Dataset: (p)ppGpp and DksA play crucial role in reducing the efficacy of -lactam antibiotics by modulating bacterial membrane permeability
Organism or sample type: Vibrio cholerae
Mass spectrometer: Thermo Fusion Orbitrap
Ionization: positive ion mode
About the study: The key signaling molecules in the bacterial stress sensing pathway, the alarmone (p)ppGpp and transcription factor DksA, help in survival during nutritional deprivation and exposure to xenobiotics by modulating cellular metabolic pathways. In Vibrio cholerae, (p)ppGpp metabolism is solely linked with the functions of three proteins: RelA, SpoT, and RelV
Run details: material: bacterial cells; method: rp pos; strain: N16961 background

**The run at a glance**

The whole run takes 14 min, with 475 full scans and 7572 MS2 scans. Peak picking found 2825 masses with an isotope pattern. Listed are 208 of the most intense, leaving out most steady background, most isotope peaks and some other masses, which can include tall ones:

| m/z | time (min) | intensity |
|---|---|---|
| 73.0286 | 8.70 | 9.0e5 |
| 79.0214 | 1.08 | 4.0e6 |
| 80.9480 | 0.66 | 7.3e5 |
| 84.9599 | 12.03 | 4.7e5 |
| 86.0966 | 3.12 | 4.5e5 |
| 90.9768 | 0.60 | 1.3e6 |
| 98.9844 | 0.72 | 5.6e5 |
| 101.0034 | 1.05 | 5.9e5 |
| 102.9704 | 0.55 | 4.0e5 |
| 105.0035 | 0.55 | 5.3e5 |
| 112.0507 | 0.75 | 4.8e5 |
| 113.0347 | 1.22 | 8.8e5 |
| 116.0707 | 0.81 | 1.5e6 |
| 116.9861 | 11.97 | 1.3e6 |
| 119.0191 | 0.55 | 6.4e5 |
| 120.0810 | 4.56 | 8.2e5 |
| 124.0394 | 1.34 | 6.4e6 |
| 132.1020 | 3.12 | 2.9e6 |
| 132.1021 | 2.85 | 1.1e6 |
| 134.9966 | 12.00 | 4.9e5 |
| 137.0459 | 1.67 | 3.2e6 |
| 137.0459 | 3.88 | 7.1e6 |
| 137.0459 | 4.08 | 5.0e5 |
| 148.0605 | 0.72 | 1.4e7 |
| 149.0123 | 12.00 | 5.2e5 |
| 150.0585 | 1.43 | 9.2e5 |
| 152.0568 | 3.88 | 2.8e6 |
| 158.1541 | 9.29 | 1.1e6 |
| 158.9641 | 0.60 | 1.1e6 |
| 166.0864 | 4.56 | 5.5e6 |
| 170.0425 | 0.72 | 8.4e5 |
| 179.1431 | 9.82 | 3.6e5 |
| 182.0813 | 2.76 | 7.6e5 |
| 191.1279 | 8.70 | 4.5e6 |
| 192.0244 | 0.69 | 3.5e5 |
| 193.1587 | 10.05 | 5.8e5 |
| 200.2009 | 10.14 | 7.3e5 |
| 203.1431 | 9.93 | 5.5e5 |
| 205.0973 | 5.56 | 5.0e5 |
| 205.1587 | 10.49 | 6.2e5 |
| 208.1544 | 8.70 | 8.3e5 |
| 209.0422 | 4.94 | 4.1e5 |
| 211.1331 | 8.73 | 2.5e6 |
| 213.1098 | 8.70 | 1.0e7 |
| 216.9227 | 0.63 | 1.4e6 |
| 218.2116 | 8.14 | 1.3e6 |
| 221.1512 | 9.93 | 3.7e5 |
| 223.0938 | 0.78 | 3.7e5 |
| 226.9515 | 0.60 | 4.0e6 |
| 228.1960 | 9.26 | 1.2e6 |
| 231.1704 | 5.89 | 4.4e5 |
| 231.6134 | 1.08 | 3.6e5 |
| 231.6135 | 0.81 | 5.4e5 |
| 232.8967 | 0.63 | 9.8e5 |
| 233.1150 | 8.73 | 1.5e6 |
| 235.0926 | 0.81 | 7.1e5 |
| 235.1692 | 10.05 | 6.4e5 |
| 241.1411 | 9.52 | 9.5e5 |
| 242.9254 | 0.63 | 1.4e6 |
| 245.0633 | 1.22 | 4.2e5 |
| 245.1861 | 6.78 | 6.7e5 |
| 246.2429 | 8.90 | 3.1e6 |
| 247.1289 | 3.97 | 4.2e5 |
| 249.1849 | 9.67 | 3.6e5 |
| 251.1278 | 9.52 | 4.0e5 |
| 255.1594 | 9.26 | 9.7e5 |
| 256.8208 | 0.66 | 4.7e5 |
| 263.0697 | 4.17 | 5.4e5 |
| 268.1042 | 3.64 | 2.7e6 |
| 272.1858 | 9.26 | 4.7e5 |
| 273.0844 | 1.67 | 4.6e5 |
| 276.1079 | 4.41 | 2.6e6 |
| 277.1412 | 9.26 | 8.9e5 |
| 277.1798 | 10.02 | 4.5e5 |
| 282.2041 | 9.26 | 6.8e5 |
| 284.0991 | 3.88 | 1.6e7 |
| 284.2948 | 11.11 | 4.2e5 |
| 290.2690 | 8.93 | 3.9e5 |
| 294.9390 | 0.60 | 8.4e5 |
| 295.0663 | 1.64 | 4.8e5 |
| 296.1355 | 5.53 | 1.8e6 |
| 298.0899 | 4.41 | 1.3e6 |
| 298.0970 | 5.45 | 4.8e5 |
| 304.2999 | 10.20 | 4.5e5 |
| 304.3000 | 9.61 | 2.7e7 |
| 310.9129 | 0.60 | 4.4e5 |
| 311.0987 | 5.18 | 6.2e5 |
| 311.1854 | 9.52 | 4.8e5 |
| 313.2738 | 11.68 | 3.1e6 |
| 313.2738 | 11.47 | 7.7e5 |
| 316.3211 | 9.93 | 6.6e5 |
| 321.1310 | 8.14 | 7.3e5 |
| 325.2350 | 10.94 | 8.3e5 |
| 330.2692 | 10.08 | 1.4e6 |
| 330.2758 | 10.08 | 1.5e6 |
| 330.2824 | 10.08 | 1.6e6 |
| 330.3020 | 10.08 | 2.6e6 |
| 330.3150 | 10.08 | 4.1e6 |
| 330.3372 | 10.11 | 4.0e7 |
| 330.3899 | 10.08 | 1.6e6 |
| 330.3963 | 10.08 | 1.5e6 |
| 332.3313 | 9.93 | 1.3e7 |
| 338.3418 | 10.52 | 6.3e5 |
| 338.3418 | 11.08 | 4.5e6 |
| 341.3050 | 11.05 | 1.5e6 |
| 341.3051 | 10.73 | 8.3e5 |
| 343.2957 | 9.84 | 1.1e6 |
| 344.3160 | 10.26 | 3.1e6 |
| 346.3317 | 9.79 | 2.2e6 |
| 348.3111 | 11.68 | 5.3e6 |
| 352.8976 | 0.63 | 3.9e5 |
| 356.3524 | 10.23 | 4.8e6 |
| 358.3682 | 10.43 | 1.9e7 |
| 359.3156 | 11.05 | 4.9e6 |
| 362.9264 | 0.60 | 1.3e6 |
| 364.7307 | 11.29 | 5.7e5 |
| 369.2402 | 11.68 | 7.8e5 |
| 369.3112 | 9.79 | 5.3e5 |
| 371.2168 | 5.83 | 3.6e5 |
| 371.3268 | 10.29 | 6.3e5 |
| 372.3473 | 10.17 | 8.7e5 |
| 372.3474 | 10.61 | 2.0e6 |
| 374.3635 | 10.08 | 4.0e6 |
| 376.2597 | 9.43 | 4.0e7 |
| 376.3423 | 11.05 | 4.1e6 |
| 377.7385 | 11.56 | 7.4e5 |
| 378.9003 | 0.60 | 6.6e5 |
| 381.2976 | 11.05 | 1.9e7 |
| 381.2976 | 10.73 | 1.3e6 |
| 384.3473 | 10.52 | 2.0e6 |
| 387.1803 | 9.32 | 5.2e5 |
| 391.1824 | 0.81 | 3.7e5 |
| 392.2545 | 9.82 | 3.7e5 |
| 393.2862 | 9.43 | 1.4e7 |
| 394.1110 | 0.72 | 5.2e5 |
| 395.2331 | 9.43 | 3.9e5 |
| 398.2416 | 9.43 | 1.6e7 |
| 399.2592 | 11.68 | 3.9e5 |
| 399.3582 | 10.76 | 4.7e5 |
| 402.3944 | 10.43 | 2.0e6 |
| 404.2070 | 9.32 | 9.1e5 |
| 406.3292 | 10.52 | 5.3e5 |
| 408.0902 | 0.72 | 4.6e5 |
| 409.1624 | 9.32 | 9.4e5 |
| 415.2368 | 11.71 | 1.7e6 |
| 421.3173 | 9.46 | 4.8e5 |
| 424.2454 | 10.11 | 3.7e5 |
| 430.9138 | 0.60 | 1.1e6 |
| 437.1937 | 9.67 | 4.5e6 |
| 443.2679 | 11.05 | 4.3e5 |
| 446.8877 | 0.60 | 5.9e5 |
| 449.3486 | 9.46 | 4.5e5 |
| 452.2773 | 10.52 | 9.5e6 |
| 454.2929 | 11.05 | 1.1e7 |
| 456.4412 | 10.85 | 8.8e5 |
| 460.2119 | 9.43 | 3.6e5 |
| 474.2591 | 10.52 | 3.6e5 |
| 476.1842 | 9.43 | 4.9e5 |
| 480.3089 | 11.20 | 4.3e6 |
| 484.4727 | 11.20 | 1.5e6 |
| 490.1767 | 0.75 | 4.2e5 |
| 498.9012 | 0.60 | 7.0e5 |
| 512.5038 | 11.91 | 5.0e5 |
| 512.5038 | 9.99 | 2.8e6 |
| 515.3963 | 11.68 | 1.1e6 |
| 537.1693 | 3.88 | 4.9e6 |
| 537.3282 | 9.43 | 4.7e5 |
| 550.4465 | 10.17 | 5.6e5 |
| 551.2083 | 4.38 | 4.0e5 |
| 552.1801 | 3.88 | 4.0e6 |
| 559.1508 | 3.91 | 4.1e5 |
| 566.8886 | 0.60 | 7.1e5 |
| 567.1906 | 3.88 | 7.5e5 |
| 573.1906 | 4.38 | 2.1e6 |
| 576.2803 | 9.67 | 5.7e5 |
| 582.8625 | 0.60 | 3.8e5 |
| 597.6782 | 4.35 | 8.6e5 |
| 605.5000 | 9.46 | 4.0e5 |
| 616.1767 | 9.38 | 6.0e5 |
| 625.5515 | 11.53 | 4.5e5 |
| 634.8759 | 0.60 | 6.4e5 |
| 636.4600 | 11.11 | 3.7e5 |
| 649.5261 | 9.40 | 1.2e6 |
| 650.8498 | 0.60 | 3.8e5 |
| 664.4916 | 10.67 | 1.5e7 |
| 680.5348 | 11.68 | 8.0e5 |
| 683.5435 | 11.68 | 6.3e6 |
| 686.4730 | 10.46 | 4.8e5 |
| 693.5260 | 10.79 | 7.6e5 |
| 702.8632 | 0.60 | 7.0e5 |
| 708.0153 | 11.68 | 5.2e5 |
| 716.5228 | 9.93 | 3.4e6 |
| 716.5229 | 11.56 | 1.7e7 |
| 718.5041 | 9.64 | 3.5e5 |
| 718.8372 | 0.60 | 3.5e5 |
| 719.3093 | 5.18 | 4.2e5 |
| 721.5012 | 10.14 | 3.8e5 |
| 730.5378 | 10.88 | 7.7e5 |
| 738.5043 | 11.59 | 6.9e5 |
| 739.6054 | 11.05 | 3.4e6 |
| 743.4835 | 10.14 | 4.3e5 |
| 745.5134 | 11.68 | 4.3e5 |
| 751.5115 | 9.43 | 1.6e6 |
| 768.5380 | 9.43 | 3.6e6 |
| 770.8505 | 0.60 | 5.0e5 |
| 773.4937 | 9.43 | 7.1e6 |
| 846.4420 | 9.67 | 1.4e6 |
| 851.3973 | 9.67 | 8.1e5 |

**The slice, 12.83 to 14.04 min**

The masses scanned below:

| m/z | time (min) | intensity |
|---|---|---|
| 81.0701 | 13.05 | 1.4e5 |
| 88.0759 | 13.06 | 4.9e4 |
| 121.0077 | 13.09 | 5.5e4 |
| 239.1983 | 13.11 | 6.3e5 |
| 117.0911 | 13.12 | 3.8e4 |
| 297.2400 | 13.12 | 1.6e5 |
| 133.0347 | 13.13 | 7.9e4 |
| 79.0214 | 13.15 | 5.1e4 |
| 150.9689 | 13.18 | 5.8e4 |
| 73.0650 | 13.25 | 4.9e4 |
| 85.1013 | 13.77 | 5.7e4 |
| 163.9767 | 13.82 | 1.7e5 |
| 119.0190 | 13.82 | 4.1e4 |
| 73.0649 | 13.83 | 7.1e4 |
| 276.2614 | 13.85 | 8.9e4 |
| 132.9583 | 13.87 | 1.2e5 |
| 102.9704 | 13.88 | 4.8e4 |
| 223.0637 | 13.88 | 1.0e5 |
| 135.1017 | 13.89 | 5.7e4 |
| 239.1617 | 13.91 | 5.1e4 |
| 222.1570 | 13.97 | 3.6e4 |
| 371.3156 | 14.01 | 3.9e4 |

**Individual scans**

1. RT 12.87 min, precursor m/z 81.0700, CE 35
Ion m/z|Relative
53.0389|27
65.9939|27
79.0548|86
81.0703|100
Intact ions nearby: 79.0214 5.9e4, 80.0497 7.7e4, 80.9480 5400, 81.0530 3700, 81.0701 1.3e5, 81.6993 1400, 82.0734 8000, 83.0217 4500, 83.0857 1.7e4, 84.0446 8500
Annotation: Ion formula C6H9+; adduct and structure open. A better scan would help confirm this.

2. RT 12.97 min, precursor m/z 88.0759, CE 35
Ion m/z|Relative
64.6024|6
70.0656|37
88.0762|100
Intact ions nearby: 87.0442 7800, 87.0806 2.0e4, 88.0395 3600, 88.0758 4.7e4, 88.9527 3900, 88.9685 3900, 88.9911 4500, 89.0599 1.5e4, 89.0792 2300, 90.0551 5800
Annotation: C4H10NO+; most likely C4H9NO as [M+H]+. No structure assigned. A better scan would help confirm this.
Peak assignments: 70.0656: C4H8N+ (H2O lost); 88.0762: C4H10NO+ precursor
Candidates for C4H9NO [M+H]+, with the chance of each: 2-(1-Aziridinyl)ethanol, OCCN1CC1, p=0.24; 2-aminobut-3-en-2-ol, C=CC(C)(N)O, p=0.04; (1-methylaziridin-2-yl)methanol, CN1CC1CO, p=0.04; not listed, p=0.68

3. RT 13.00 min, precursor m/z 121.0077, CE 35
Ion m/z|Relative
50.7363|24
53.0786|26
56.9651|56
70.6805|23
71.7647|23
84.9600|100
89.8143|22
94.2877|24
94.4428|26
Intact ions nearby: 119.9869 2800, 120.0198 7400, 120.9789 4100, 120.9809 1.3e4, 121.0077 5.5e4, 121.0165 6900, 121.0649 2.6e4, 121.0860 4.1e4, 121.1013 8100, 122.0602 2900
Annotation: Probably not a sample metabolite as such: calcium adduct ion, CaC4H5N2+. A better scan would help confirm this. The spectrum may be mixed.

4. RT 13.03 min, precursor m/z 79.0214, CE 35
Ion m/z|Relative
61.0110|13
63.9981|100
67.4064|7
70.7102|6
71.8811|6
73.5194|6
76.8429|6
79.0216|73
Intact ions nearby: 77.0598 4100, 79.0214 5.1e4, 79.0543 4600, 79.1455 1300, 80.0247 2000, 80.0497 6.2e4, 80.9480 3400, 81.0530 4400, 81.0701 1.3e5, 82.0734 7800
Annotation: Best ion formula, uncertain: C2H7OS+.
Peak assignments: 61.0110: C2H5S+ (H2O lost); 79.0216: C2H7OS+ precursor
Candidates for C2H6OS [M+H]+, with the chance of each: Dimethyl sulfoxide, C[S+](C)[O-], p=0.15; 2-Mercaptoethanol, OCCS, p=0.04; not listed, p=0.81

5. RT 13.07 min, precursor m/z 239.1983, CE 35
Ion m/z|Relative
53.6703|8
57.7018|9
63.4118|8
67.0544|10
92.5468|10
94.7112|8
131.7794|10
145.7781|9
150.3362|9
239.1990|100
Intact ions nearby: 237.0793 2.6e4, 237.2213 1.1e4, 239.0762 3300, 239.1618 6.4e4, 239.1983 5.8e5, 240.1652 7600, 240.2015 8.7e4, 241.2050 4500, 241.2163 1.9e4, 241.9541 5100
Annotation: Ion formula C13H28NaO2+; adduct and structure open. This ion alone may not settle the call.

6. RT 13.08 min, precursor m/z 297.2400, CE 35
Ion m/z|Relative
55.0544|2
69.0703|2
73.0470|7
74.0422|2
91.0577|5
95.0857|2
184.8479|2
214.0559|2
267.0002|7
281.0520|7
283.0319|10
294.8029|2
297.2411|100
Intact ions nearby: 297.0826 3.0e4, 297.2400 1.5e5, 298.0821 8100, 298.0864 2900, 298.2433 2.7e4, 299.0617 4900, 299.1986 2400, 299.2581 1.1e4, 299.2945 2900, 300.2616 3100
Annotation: Ion formula C16H34NaO3+; adduct and structure open. This ion alone may not settle the call.

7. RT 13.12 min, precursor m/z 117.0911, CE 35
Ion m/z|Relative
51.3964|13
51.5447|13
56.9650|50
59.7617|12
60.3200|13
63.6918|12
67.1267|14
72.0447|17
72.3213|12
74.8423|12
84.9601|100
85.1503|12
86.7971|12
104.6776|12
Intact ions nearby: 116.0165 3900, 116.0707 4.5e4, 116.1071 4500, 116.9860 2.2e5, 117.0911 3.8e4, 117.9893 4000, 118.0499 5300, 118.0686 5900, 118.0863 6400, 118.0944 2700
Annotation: C6H13O2+; most likely C6H12O2 as [M+H]+. No structure assigned. Some main peaks are unassigned, so the spectrum may be mixed. The spectrum may be mixed.

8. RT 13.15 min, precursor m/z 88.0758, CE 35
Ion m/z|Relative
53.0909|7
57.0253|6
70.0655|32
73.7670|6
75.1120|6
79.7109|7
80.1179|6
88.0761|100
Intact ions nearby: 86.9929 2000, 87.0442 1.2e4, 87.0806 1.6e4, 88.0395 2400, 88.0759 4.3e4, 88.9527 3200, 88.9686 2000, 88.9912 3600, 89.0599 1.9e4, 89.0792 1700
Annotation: Ion formula C4H10NO+; adduct and structure open. A better scan would help confirm this.

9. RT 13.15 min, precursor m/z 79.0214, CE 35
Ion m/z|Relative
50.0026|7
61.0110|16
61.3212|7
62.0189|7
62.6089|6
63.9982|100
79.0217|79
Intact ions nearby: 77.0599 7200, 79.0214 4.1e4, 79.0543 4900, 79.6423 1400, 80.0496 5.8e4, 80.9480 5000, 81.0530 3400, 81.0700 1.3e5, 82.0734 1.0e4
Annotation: Best structure, with high confidence: Dimethyl sulfoxide, C[S+](C)[O-] (C2H6OS, [M+H]+).
Peak assignments: 61.0110: C2H5S+ (H2O lost); 79.0217: C2H7OS+ precursor
Candidates for C2H6OS [M+H]+, with the chance of each: Dimethyl sulfoxide, C[S+](C)[O-], p=0.90; not listed, p=0.10

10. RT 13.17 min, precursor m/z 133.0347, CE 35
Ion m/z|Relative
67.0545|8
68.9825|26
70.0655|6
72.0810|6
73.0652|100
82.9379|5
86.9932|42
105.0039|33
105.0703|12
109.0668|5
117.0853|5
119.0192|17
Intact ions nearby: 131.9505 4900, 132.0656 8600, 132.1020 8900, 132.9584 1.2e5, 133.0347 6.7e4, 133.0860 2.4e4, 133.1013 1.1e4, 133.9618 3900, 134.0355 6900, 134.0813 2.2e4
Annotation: Probably not a sample metabolite as such: magnesium adduct ion, MgC3H9O4+. The spectrum may be mixed.

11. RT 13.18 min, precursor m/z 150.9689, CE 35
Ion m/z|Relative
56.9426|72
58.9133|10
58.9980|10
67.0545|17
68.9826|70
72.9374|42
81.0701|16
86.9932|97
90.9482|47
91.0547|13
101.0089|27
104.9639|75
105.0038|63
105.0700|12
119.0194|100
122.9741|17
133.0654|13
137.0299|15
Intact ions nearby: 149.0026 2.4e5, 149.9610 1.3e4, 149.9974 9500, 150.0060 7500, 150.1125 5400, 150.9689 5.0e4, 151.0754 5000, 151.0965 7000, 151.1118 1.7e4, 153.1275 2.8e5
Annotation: Probably not a sample metabolite as such: iron adduct ion, FeC2H7O4+.

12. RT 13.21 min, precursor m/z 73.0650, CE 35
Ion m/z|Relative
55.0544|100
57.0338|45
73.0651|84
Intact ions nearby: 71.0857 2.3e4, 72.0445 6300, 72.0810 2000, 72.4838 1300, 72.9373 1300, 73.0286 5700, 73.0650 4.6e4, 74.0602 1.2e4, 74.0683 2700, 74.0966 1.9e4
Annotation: C4H9O+; most likely C4H8O as [M+H]+. No structure assigned. Class: Organooxygen compounds.
Peak assignments: 55.0544: C4H7+ (H2O lost); 57.0338: C3H5O+ (CH4 lost); 73.0651: C4H9O+ precursor

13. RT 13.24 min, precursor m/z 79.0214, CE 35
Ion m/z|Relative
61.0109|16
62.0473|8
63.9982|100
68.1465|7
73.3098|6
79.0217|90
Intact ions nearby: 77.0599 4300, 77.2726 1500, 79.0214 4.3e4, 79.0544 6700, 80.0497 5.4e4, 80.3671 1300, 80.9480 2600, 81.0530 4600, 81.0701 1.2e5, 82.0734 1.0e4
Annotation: [M+H]+ of C2H6OS; a weak lead is Dimethyl sulfoxide, C[S+](C)[O-] or something close to it.
Peak assignments: 61.0109: C2H5S+ (H2O lost); 79.0217: C2H7OS+ precursor
Candidates for C2H6OS [M+H]+, with the chance of each: Dimethyl sulfoxide, C[S+](C)[O-], p=0.47; 2-Mercaptoethanol, OCCS, p=0.15; 1-sulfanylethanol, CC(O)S, p=0.04; not listed, p=0.34

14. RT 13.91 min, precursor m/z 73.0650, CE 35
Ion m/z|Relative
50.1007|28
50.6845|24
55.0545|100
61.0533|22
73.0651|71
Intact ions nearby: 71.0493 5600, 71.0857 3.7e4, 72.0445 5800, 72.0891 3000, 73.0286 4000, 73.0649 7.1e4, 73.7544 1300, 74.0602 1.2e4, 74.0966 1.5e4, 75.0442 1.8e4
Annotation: Best ion formula, uncertain: C4H9O+.
Peak assignments: 55.0545: C4H7+ (H2O lost); 73.0651: C4H9O+ precursor
Candidates for C4H8O [M+H]+, with the chance of each: 2-methylpropanal, CC(C)C=O, p=0.14; Butanone, CCC(C)=O, p=0.07; Butanal, CCCC=O, p=0.03; not listed, p=0.76

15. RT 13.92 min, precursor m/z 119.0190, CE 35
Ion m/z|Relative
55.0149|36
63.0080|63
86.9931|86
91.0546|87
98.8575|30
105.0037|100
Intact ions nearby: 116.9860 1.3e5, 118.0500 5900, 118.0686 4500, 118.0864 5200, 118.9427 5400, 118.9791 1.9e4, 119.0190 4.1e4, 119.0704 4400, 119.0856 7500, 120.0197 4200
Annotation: Probably not a sample metabolite as such: magnesium adduct ion, MgC2H7O4+. A better scan would help confirm this.

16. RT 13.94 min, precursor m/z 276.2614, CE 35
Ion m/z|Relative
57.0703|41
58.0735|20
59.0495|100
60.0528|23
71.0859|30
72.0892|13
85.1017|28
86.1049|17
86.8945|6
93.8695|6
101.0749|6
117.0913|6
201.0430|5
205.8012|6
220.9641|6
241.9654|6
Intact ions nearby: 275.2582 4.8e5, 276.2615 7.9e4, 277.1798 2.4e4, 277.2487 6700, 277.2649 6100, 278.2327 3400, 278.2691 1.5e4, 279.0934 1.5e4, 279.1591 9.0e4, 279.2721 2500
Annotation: C16H35O3+; most likely C16H34O3 as [M+H]+. No structure assigned. The selected precursor is its M+1 isotope peak.

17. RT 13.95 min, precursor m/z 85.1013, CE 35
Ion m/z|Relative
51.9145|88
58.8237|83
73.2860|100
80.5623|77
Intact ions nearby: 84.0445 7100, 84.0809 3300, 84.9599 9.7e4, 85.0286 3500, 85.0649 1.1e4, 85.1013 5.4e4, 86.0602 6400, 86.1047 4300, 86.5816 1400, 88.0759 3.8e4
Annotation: Ion formula C6H13+; adduct and structure open. A better scan would help confirm this. Some main peaks are unassigned, so the spectrum may be mixed. The spectrum may be mixed.

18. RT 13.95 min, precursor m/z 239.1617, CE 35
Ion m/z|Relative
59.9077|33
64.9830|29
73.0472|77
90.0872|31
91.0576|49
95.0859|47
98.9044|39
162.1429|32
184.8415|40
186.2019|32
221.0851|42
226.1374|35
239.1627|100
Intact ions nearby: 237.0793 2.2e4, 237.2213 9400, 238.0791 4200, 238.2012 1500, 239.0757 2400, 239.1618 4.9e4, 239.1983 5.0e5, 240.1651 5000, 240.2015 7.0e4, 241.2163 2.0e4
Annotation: Likely siloxane background ion. A better scan would help confirm this. The spectrum may be mixed.

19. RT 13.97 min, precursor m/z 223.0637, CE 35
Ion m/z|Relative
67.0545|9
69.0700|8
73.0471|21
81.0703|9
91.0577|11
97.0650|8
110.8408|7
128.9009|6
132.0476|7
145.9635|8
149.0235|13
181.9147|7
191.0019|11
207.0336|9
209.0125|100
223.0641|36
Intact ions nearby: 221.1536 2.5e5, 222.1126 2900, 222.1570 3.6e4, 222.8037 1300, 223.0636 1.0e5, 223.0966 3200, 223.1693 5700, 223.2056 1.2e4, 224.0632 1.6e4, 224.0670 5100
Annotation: Likely metal adduct ion.

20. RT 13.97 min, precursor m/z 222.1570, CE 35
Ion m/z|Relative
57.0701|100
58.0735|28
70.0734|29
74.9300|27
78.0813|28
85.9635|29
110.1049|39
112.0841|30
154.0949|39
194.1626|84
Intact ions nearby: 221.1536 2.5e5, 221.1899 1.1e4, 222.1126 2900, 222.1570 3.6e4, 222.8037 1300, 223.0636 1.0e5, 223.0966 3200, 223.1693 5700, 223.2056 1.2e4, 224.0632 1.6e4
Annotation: Ion formula C14H21O2+; adduct and structure open. The selected precursor is its M+1 isotope peak.

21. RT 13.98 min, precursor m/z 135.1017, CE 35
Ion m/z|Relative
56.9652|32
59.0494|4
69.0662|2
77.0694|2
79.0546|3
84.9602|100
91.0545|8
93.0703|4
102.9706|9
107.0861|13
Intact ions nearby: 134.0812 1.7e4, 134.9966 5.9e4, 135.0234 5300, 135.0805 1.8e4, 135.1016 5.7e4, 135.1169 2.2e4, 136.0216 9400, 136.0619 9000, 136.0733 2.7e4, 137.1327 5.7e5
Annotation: Best ion formula, uncertain: C6H15O3+. Some main peaks are unassigned, so the spectrum may be mixed. The spectrum may be mixed.

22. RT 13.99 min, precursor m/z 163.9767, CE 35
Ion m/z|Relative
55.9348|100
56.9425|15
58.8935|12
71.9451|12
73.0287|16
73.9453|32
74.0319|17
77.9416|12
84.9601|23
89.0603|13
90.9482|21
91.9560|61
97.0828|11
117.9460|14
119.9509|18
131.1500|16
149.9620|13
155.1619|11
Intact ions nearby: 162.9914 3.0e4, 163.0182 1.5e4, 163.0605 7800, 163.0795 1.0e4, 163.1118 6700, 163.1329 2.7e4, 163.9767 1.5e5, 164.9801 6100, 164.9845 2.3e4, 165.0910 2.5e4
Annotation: Likely inorganic or metal-containing ion.

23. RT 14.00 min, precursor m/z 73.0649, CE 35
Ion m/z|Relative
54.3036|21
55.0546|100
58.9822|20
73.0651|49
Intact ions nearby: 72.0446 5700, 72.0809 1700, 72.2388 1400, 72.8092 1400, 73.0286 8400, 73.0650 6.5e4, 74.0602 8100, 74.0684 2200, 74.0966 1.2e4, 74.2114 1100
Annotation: Ion formula C4H9O+; adduct and structure open. A better scan would help confirm this.
Peak assignments: 55.0546: C4H7+ (H2O lost); 73.0651: C4H9O+ precursor
Candidates for C4H8O [M+H]+, with the chance of each: 2-methylpropanal, CC(C)C=O, p=0.13; Butanone, CCC(C)=O, p=0.07; not listed, p=0.80

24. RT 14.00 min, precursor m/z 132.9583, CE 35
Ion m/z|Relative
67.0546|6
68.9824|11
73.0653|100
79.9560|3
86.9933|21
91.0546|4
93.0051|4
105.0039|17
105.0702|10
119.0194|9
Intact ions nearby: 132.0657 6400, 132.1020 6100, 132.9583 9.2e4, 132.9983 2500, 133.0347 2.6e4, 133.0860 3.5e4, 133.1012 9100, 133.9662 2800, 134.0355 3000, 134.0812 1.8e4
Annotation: No annotation.

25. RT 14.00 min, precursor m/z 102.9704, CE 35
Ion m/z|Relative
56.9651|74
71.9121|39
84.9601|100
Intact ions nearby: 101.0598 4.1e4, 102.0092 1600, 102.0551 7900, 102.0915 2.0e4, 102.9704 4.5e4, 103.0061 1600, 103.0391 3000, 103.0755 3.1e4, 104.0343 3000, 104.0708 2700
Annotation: Likely inorganic or metal-containing ion. A better scan would help confirm this.

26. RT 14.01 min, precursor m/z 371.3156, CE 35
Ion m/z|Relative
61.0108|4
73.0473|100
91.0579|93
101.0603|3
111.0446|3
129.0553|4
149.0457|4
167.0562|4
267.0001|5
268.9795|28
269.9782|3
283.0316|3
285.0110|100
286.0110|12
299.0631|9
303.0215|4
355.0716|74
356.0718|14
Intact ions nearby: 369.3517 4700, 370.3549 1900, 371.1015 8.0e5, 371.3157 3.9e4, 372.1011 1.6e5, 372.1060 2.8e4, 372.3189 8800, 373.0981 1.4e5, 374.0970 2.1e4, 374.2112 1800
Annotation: Best ion formula, uncertain: C22H43O4+. This spectrum alone may not be enough to confirm it. Some main peaks are unassigned, so the spectrum may be mixed. The spectrum may be mixed.

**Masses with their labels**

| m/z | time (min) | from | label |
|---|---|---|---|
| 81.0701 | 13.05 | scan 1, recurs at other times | probably C6H9+ (perhaps background, or a peak's tail) |
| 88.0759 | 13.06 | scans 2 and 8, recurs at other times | probably C4H9NO [M+H]+ (perhaps background, or a peak's tail) |
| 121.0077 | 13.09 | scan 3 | probably a calcium adduct ion |
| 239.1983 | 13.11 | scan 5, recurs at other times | probably C13H28NaO2+ (perhaps background, or a peak's tail) |
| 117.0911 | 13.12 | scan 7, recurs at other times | probably C6H12O2 [M+H]+ (the spectrum may be mixed) (perhaps background, or a peak's tail) |
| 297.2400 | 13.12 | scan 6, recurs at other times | probably C16H34NaO3+ (perhaps background, or a peak's tail) |
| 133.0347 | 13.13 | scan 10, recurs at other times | probably a magnesium adduct ion (perhaps background, or a peak's tail) |
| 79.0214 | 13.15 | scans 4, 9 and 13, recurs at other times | Dimethyl sulfoxide, C2H6OS [M+H]+, usually a lab contaminant (perhaps background, or a peak's tail) |
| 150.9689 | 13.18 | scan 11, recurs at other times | probably an iron adduct ion (perhaps background, or a peak's tail) |
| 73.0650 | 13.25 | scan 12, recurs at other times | probably C4H8O [M+H]+ (perhaps background, or a peak's tail) |
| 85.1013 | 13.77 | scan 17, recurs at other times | probably C6H13+ (the spectrum may be mixed) (perhaps background, or a peak's tail) |
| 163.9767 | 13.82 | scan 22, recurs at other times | probably an inorganic or metal-containing ion (perhaps background, or a peak's tail) |
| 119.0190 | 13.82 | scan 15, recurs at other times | probably a magnesium adduct ion (perhaps background, or a peak's tail) |
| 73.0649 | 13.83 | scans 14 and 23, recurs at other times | tentatively C4H9O+ (perhaps background, or a peak's tail) |
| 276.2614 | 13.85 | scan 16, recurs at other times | perhaps an isotope peak of C16H35O3+ (perhaps background, or a peak's tail) |
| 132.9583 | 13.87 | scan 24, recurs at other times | unknown (perhaps background, or a peak's tail) |
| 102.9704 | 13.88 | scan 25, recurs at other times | probably an inorganic or metal-containing ion (perhaps background, or a peak's tail) |
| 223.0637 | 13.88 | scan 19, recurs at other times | probably a metal adduct ion (perhaps background, or a peak's tail) |
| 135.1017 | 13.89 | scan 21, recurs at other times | tentatively C6H15O3+ (the spectrum may be mixed) (perhaps background, or a peak's tail) |
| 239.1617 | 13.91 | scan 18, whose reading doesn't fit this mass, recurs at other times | unknown (perhaps background, or a peak's tail) |
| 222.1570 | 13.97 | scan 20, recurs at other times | perhaps an isotope peak of C14H21O2+ (perhaps background, or a peak's tail) |
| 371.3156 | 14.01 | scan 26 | tentatively C22H43O4+ (the spectrum may be mixed) |